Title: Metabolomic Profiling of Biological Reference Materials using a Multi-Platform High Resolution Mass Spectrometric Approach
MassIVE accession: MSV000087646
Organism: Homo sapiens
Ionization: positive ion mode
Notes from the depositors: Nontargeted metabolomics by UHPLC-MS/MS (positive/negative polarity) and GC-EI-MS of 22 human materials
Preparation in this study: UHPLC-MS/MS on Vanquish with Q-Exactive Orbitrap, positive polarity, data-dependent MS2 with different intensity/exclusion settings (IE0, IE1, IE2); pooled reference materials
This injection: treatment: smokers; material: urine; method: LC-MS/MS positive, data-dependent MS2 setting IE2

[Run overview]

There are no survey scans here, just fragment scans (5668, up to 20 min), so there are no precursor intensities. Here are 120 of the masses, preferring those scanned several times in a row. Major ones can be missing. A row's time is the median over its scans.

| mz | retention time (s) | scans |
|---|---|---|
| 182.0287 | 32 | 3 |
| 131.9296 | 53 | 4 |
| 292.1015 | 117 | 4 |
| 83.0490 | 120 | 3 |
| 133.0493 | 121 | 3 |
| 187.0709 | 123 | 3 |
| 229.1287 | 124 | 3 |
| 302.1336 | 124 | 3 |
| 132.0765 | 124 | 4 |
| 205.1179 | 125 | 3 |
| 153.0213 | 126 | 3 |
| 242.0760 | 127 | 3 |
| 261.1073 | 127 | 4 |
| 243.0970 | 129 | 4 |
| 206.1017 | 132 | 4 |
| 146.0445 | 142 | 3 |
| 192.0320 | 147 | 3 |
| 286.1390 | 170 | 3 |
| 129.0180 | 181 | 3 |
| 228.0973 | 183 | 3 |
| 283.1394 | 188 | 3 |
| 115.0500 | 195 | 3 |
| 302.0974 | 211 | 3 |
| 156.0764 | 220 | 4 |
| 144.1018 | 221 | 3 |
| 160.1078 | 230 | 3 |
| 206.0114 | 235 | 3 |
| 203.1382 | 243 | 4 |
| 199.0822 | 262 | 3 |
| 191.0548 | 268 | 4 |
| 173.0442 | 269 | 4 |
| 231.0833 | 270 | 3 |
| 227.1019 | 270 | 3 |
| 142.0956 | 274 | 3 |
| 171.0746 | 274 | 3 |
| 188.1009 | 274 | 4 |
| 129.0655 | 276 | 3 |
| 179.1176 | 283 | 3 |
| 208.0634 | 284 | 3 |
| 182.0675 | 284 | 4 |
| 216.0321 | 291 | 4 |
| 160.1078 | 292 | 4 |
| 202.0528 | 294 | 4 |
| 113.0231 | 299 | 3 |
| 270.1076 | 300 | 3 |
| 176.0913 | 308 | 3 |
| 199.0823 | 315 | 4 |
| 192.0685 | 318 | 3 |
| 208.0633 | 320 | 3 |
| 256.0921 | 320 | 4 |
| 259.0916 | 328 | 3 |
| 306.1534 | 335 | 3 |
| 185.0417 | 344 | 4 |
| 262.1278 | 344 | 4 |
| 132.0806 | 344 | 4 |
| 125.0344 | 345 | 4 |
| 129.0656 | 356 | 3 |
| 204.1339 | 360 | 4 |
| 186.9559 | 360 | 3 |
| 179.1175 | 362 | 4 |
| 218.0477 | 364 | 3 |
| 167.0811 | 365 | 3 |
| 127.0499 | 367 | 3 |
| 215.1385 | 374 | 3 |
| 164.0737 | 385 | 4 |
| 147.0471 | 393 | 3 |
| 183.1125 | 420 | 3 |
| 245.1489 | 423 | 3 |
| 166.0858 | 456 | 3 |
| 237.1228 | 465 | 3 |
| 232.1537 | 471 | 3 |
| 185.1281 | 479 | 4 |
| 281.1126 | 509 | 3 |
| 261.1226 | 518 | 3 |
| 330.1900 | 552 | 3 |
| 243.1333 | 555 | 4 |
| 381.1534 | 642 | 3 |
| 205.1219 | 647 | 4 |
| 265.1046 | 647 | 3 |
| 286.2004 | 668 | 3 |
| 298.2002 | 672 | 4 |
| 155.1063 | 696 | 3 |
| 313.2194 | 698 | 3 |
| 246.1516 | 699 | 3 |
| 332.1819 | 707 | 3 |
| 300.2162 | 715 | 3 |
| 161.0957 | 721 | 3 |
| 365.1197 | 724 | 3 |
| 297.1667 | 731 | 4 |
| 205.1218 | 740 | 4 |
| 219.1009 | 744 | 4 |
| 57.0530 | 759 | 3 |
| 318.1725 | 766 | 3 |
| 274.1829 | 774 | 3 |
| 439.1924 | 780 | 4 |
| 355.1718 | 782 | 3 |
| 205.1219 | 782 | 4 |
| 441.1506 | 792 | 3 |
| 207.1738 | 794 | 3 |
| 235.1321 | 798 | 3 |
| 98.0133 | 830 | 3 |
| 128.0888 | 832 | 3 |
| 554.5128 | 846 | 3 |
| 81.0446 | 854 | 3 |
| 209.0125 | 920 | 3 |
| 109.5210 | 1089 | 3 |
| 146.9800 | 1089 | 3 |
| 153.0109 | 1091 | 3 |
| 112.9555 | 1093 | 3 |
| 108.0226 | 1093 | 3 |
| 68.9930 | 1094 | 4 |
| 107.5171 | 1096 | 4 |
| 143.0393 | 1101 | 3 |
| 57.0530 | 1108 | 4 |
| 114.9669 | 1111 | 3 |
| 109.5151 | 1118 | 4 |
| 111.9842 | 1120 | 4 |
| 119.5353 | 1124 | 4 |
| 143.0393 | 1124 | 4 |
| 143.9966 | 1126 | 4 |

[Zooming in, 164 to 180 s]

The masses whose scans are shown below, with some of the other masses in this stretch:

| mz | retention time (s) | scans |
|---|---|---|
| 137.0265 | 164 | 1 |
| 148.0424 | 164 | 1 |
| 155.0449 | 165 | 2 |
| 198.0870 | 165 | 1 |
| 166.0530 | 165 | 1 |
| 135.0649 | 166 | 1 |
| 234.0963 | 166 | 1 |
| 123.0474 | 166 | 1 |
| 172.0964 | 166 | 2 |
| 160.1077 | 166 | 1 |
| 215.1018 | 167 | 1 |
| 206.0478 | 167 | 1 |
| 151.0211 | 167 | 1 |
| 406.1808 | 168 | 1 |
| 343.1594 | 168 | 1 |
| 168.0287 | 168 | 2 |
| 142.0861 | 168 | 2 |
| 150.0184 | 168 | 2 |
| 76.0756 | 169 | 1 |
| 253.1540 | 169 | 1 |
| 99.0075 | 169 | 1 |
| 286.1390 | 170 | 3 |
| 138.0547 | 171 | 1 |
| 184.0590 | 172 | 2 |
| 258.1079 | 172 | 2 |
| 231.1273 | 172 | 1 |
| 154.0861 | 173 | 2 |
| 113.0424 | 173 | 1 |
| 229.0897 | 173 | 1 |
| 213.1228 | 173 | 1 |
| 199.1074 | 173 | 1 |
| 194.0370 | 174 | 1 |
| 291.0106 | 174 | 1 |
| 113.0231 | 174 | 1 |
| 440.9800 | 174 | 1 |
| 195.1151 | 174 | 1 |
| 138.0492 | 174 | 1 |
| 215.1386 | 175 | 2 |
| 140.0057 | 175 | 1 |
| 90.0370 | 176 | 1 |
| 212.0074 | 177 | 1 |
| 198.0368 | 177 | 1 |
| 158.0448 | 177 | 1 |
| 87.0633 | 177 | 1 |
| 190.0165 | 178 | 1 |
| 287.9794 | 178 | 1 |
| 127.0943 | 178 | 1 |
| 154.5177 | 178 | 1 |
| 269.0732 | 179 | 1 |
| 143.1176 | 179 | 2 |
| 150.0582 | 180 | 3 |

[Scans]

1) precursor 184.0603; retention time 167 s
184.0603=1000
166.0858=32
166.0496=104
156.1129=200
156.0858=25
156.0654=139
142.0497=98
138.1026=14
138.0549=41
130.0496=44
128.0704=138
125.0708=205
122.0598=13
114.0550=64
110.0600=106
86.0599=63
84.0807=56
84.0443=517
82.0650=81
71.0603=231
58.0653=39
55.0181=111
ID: Composition C8H10NO4+; not identified further.
Fragment ions: 55.0181: C3H3O+; 82.0650: C5H8N+; 84.0443: C4H6NO+; 84.0807: C5H10N+ (loss of C3O4); 86.0599: C4H8NO+ (loss of C4H2O3); 110.0600: C6H8NO+ (loss of C2H2O3); 114.0550: C5H8NO2+ (loss of C3H2O2); 128.0704: C6H10NO2+ (loss of C2O2); 130.0496: C5H8NO3+ (loss of C3H2O); 138.0549: C7H8NO2+ (loss of CH2O2); 142.0497: C6H8NO3+ (loss of C2H2O); 156.0654: C7H10NO3+ (loss of CO); 166.0496: C8H8NO3+ (loss of H2O); 184.0603: C8H10NO4+ (precursor)

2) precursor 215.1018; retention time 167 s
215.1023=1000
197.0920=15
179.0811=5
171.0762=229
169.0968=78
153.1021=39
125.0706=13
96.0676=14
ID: Ion C9H15N2O4+, likely [M+H]+ of C9H14N2O4; structure open.
Fragment ions: 125.0706: C6H9N2O+ (loss of C3H6O3); 153.1021: C8H13N2O+ (loss of CH2O3); 169.0968: C8H13N2O2+ (loss of CH2O2); 171.0762: C7H11N2O3+ (loss of C2H4O); 197.0920: C9H13N2O3+ (loss of H2O); 215.1023: C9H15N2O4+ (precursor)
Ranked candidates for C9H14N2O4 [M+H]+: 0.12 CC(O)C(O)(Cc1cncn1C)C(=O)O (in silico); 0.88 something else

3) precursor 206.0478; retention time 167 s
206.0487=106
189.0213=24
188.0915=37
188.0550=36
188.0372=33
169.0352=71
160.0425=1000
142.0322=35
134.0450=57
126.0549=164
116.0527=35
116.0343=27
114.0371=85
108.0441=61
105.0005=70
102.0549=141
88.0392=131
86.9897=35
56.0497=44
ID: Ion C7H12NO4S+, likely [M+H]+ of C7H11NO4S; structure open.
Fragment ions: 56.0497: C3H6N+; 88.0392: C3H6NO2+; 102.0549: C4H8NO2+; 105.0005: C3H5O2S+; 108.0441: C6H6NO+; 114.0371: C5H8NS+ (loss of C2H4O4); 126.0549: C6H8NO2+ (loss of CH4O2S); 134.0450: C4H8NO4+ (loss of C3H4S); 160.0425: C6H10NO2S+ (loss of CH2O2); 206.0487: C7H12NO4S+ (precursor)

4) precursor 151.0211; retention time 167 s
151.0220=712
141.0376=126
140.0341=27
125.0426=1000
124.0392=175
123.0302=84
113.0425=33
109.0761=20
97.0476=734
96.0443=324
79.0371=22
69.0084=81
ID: Tentative composition C7H4NO3+. The selected precursor is its M+1 isotope peak.

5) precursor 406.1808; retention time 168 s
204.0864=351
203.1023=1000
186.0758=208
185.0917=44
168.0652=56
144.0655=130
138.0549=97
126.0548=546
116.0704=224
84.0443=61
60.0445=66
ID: Level 3: related to the [M+H]+ ion of Aspartylglycosamine, CC(=O)NC1C(NC(=O)CC(N)C(=O)O)OC(CO)C(O)C1O, with +C4H6O (+70.0419 Da). Ion C16H28N3O9+, neutral C16H27N3O9. Treat the relationship as a lead only.
Fragment ions: 84.0443: C4H6NO+; 126.0548: C6H8NO2+; 138.0549: C7H8NO2+; 144.0655: C6H10NO3+; 168.0652: C8H10NO3+; 186.0758: C8H12NO4+; 203.1023: C8H15N2O4+; 204.0864: C8H14NO5+

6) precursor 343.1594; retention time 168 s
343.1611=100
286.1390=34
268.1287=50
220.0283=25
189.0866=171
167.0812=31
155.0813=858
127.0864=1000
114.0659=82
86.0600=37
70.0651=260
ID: Ion C14H23N4O6+, likely [M+H]+ of C14H22N4O6; structure open. Likely class: Carboxylic acids and derivatives.
Fragment ions: 70.0651: C4H8N+; 114.0659: C4H8N3O+; 127.0864: C6H11N2O+; 155.0813: C7H11N2O2+; 189.0866: C7H13N2O4+; 268.1287: C12H18N3O4+ (loss of C2H5NO2); 343.1611: C14H23N4O6+ (precursor)
Ranked candidates for C14H22N4O6 [M+H]+: 0.20 NCC(=O)N1CCCC1C(=O)N1CC(O)CC1C(=O)NCC(=O)O (in silico); 0.80 something else

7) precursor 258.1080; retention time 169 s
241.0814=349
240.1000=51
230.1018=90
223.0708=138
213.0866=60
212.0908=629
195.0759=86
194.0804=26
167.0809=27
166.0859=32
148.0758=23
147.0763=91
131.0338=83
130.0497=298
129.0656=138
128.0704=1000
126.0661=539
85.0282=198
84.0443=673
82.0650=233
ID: Ion C10H16N3O5+, likely [M+H]+ of C10H15N3O5; structure open.
Fragment ions: 82.0650: C5H8N+; 84.0443: C4H6NO+; 85.0282: C4H5O2+; 126.0661: C5H8N3O+; 128.0704: C6H10NO2+; 129.0656: C5H9N2O2+; 130.0497: C5H8NO3+; 131.0338: C5H7O4+; 147.0763: C5H11N2O3+; 195.0759: C9H11N2O3+ (loss of CH5NO2); 213.0866: C9H13N2O4+ (loss of CH3NO); 223.0708: C10H11N2O4+ (loss of H2O + NH3); 241.0814: C10H13N2O5+ (loss of NH3)

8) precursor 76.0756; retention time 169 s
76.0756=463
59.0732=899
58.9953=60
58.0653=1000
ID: Tentatively Trimethylamine N-oxide, C[N+](C)(C)[O-] (C3H9NO, [M+H]+).
Fragment ions: 58.0653: C3H8N+ (loss of H2O); 76.0756: C3H10NO+ (precursor)
Ranked candidates for C3H9NO [M+H]+: 0.54 Trimethylamine N-oxide, C[N+](C)(C)[O-]; 0.46 something else

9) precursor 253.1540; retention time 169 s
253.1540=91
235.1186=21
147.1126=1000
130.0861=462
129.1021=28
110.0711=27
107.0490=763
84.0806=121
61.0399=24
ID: Ion C13H21N2O3+, likely [M+H]+ of C13H20N2O3; structure open.
Fragment ions: 84.0806: C5H10N+; 107.0490: C7H7O+; 130.0861: C6H12NO2+; 147.1126: C6H15N2O2+; 253.1540: C13H21N2O3+ (precursor)
Ranked candidates for C13H20N2O3 [M+H]+: 0.36 2-amino-6-[(2-hydroxyphenyl)methylamino]hexanoic acid, NC(CCCCNCc1ccccc1O)C(=O)O; 0.08 6-amino-2-[(2-hydroxyphenyl)methylamino]hexanoic acid, NCCCCC(NCc1ccccc1O)C(=O)O; 0.05 NC(CCCCNCc1ccc(O)cc1)C(=O)O (in silico); 0.51 something else

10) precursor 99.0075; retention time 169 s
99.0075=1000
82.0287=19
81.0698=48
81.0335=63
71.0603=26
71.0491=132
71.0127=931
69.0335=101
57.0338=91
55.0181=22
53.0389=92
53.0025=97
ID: Composition C4H3O3+; not identified further.
Fragment ions: 53.0025: C3HO+ (loss of CH2O2); 71.0127: C3H3O2+ (loss of CO); 99.0075: C4H3O3+ (precursor)
Ranked candidates: 0.26 Fumaric acid, O=C(O)C=CC(=O)O as [M+H-H2O]+; 0.09 3-methylideneoxetane-2,4-dione, C=C1C(=O)OC1=O as [M+H]+; 0.65 something else

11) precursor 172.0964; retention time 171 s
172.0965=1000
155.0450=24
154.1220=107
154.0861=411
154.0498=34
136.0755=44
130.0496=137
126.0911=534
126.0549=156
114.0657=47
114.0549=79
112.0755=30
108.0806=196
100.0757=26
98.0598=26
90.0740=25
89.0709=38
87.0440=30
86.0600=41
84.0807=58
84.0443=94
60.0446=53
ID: Composition C8H14NO3+; not identified further.
Fragment ions: 60.0446: C2H6NO+; 84.0443: C4H6NO+ (loss of C4H8O2); 84.0807: C5H10N+ (loss of C3H4O3); 86.0600: C4H8NO+ (loss of C4H6O2); 87.0440: C4H7O2+ (loss of C4H7NO); 98.0598: C5H8NO+ (loss of C3H6O2); 100.0757: C5H10NO+ (loss of C3H4O2); 108.0806: C7H10N+ (loss of CH2O2 + H2O); 112.0755: C6H10NO+ (loss of C2H4O2); 114.0549: C5H8NO2+ (loss of C3H6O); 126.0549: C6H8NO2+ (loss of C2H6O); 126.0911: C7H12NO+ (loss of CH2O2); 130.0496: C5H8NO3+ (loss of C3H6); 136.0755: C8H10NO+ (loss of 2 H2O); 154.0861: C8H12NO2+ (loss of H2O); 172.0965: C8H14NO3+ (precursor)

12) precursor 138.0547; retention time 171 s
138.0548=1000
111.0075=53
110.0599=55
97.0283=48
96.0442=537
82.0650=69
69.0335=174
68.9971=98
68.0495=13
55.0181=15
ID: Composition C7H8NO2+; not identified further.
Fragment ions: 68.9971: C3HO2+ (loss of C4H7N); 69.0335: C4H5O+ (loss of C3H3NO); 82.0650: C5H8N+ (loss of C2O2); 96.0442: C5H6NO+ (loss of C2H2O); 97.0283: C5H5O2+ (loss of C2H3N); 110.0599: C6H8NO+ (loss of CO); 138.0548: C7H8NO2+ (precursor)

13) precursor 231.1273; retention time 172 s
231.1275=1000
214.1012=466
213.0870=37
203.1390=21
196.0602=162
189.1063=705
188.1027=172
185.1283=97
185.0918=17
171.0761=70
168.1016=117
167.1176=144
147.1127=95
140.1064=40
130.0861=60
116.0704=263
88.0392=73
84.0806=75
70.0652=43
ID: Tentative composition C8H16N5O3+. The selected precursor is its M+1 isotope peak.

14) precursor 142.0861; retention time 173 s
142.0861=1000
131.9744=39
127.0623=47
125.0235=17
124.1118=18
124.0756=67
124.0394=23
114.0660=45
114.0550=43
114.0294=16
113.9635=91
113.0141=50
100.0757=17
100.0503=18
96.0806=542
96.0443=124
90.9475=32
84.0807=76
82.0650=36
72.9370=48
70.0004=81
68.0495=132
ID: Composition C7H12NO2+; not identified further.
Fragment ions: 68.0495: C4H6N+ (loss of C3H6O2); 82.0650: C5H8N+ (loss of C2H4O2); 84.0807: C5H10N+ (loss of C2H2O2); 96.0443: C5H6NO+ (loss of C2H6O); 96.0806: C6H10N+ (loss of CH2O2); 114.0550: C5H8NO2+ (loss of C2H4); 124.0756: C7H10NO+ (loss of H2O); 142.0861: C7H12NO2+ (precursor)

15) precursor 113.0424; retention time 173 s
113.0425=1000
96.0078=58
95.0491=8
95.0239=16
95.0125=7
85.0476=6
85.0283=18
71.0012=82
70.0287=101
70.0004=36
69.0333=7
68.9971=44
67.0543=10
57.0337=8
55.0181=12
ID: Tentative composition C5H6NO2+. The selected precursor is its M+1 isotope peak.

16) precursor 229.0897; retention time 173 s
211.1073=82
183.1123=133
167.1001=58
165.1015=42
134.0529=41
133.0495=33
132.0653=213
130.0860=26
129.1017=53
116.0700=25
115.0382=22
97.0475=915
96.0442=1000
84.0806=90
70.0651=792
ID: Composition C10H14NO5+; not identified further. The selected precursor is its M+1 isotope peak.

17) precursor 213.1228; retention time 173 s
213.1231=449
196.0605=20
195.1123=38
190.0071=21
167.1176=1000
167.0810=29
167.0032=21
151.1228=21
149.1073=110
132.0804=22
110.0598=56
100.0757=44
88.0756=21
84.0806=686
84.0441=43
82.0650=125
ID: Ion C10H17N2O3+, likely [M+H]+ of C10H16N2O3; structure open. Likely class: Carboxylic acids and derivatives.
Fragment ions: 82.0650: C5H8N+; 84.0441: C4H6NO+; 84.0806: C5H10N+; 100.0757: C5H10NO+; 110.0598: C6H8NO+; 149.1073: C9H13N2+ (loss of CH2O2 + H2O); 167.1176: C9H15N2O+ (loss of CH2O2); 213.1231: C10H17N2O3+ (precursor)

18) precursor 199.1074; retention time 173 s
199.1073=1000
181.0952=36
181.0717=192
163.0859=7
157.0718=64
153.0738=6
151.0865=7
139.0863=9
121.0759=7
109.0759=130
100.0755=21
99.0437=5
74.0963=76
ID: Tentative composition C9H15N2O3+.

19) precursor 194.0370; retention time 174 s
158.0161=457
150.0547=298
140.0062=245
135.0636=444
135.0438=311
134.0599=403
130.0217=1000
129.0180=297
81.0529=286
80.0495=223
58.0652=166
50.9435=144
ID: Composition C6H9O7+; not identified further. The selected precursor is its M+1 isotope peak.

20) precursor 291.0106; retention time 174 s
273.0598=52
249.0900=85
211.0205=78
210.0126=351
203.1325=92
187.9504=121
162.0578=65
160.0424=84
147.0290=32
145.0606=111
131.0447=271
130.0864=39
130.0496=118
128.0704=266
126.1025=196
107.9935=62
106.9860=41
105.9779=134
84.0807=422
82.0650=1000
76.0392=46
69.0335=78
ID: Small ions: 130.0496 C5H8NO3+, 84.0807 C5H10N+, 82.0650 C5H8N+, 69.0335 C4H5O+. Commonly read as 84.0807 (lysine or pipecolate immonium), though other structures fit.

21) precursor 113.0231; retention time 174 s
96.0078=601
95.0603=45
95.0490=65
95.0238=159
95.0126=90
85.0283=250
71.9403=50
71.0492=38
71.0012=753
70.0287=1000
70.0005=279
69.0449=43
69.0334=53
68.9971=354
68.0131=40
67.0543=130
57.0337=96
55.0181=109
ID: Composition C5H5O3+; not identified further. This scan alone may not settle the call.

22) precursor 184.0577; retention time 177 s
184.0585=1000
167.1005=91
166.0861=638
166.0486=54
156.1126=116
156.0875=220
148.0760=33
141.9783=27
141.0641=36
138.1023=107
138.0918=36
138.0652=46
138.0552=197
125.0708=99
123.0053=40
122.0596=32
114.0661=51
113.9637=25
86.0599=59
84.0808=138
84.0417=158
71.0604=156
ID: Composition C6H11NNaO4+; not identified further. This ion alone may not settle the call.

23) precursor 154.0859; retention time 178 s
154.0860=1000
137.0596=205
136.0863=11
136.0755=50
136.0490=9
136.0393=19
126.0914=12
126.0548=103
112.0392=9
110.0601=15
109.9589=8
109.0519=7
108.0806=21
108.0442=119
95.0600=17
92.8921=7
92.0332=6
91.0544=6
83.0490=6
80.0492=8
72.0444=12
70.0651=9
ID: Composition C8H12NO2+; not identified further.
Fragment ions: 70.0651: C4H8N+ (loss of C4H4O2); 72.0444: C3H6NO+ (loss of C5H6O); 108.0442: C6H6NO+ (loss of C2H6O); 108.0806: C7H10N+ (loss of CH2O2); 110.0601: C6H8NO+ (loss of C2H4O); 112.0392: C5H6NO2+ (loss of C3H6); 126.0548: C6H8NO2+ (loss of C2H4); 126.0914: C7H12NO+ (loss of CO); 136.0755: C8H10NO+ (loss of H2O); 137.0596: C8H9O2+ (loss of NH3); 154.0860: C8H12NO2+ (precursor)

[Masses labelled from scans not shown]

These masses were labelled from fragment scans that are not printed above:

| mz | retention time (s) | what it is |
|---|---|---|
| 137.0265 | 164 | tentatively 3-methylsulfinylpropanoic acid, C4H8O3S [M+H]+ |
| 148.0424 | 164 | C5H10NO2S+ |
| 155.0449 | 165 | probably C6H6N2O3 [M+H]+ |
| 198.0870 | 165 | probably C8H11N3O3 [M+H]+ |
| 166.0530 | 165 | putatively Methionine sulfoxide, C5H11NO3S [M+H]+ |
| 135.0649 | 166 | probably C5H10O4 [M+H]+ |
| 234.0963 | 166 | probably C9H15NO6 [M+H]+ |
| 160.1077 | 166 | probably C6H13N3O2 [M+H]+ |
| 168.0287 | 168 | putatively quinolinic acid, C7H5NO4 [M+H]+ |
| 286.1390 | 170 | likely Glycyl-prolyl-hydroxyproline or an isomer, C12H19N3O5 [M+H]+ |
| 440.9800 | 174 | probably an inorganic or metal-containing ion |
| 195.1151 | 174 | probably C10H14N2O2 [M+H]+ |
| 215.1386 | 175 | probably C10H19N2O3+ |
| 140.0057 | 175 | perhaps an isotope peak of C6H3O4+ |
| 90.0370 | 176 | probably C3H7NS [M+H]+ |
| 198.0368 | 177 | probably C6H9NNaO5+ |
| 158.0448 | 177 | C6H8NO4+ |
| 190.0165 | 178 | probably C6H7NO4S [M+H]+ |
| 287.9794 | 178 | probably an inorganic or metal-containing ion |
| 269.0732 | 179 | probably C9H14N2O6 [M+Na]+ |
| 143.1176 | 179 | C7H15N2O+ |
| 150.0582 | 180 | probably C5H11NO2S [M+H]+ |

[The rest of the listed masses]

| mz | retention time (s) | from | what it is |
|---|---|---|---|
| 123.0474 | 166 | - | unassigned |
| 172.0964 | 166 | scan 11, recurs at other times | C8H14NO3+ (perhaps background, or a peak's tail) |
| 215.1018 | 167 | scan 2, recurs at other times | probably C9H14N2O4 [M+H]+ (perhaps background, or a peak's tail) |
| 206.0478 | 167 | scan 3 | probably C7H11NO4S [M+H]+ |
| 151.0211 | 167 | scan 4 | perhaps an isotope peak of C7H4NO3+ |
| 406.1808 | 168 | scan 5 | probably C16H27N3O9 [M+H]+ |
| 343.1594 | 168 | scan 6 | probably C14H22N4O6 [M+H]+ |
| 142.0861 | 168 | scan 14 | C7H12NO2+ |
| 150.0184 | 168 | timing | probably [M+H-H2O]+ of the molecule that gives 168.0287 (putatively quinolinic acid) |
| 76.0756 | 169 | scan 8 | tentatively Trimethylamine N-oxide, C3H9NO [M+H]+ |
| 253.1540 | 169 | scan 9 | probably C13H20N2O3 [M+H]+ |
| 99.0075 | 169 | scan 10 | C4H3O3+ |
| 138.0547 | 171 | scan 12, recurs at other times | C7H8NO2+ (perhaps background, or a peak's tail) |
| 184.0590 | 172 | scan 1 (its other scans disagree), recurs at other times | C8H10NO4+ (perhaps background, or a peak's tail) |
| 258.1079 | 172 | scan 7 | probably C10H15N3O5 [M+H]+ |
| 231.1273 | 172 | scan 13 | perhaps an isotope peak of C8H16N5O3+ |
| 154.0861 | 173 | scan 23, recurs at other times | C8H12NO2+ (perhaps background, or a peak's tail) |
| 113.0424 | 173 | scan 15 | perhaps an isotope peak of C5H6NO2+ |
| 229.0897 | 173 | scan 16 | perhaps an isotope peak of C10H14NO5+ |
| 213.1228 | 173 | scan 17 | probably C10H16N2O3 [M+H]+ |
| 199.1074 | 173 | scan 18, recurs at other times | tentatively C9H15N2O3+ (perhaps background, or a peak's tail) |
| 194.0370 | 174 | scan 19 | perhaps an isotope peak of C6H9O7+ |
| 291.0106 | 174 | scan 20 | unassigned |
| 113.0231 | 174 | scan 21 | probably C5H5O3+ |
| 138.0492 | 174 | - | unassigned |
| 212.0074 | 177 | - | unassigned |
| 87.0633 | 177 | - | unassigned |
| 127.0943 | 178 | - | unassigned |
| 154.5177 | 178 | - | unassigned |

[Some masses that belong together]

- At 168 s, 2 masses probably come from one molecule, putatively quinolinic acid (C7H5NO4): 168.0287 [M+H]+ and 150.0184 [M+H-H2O]+.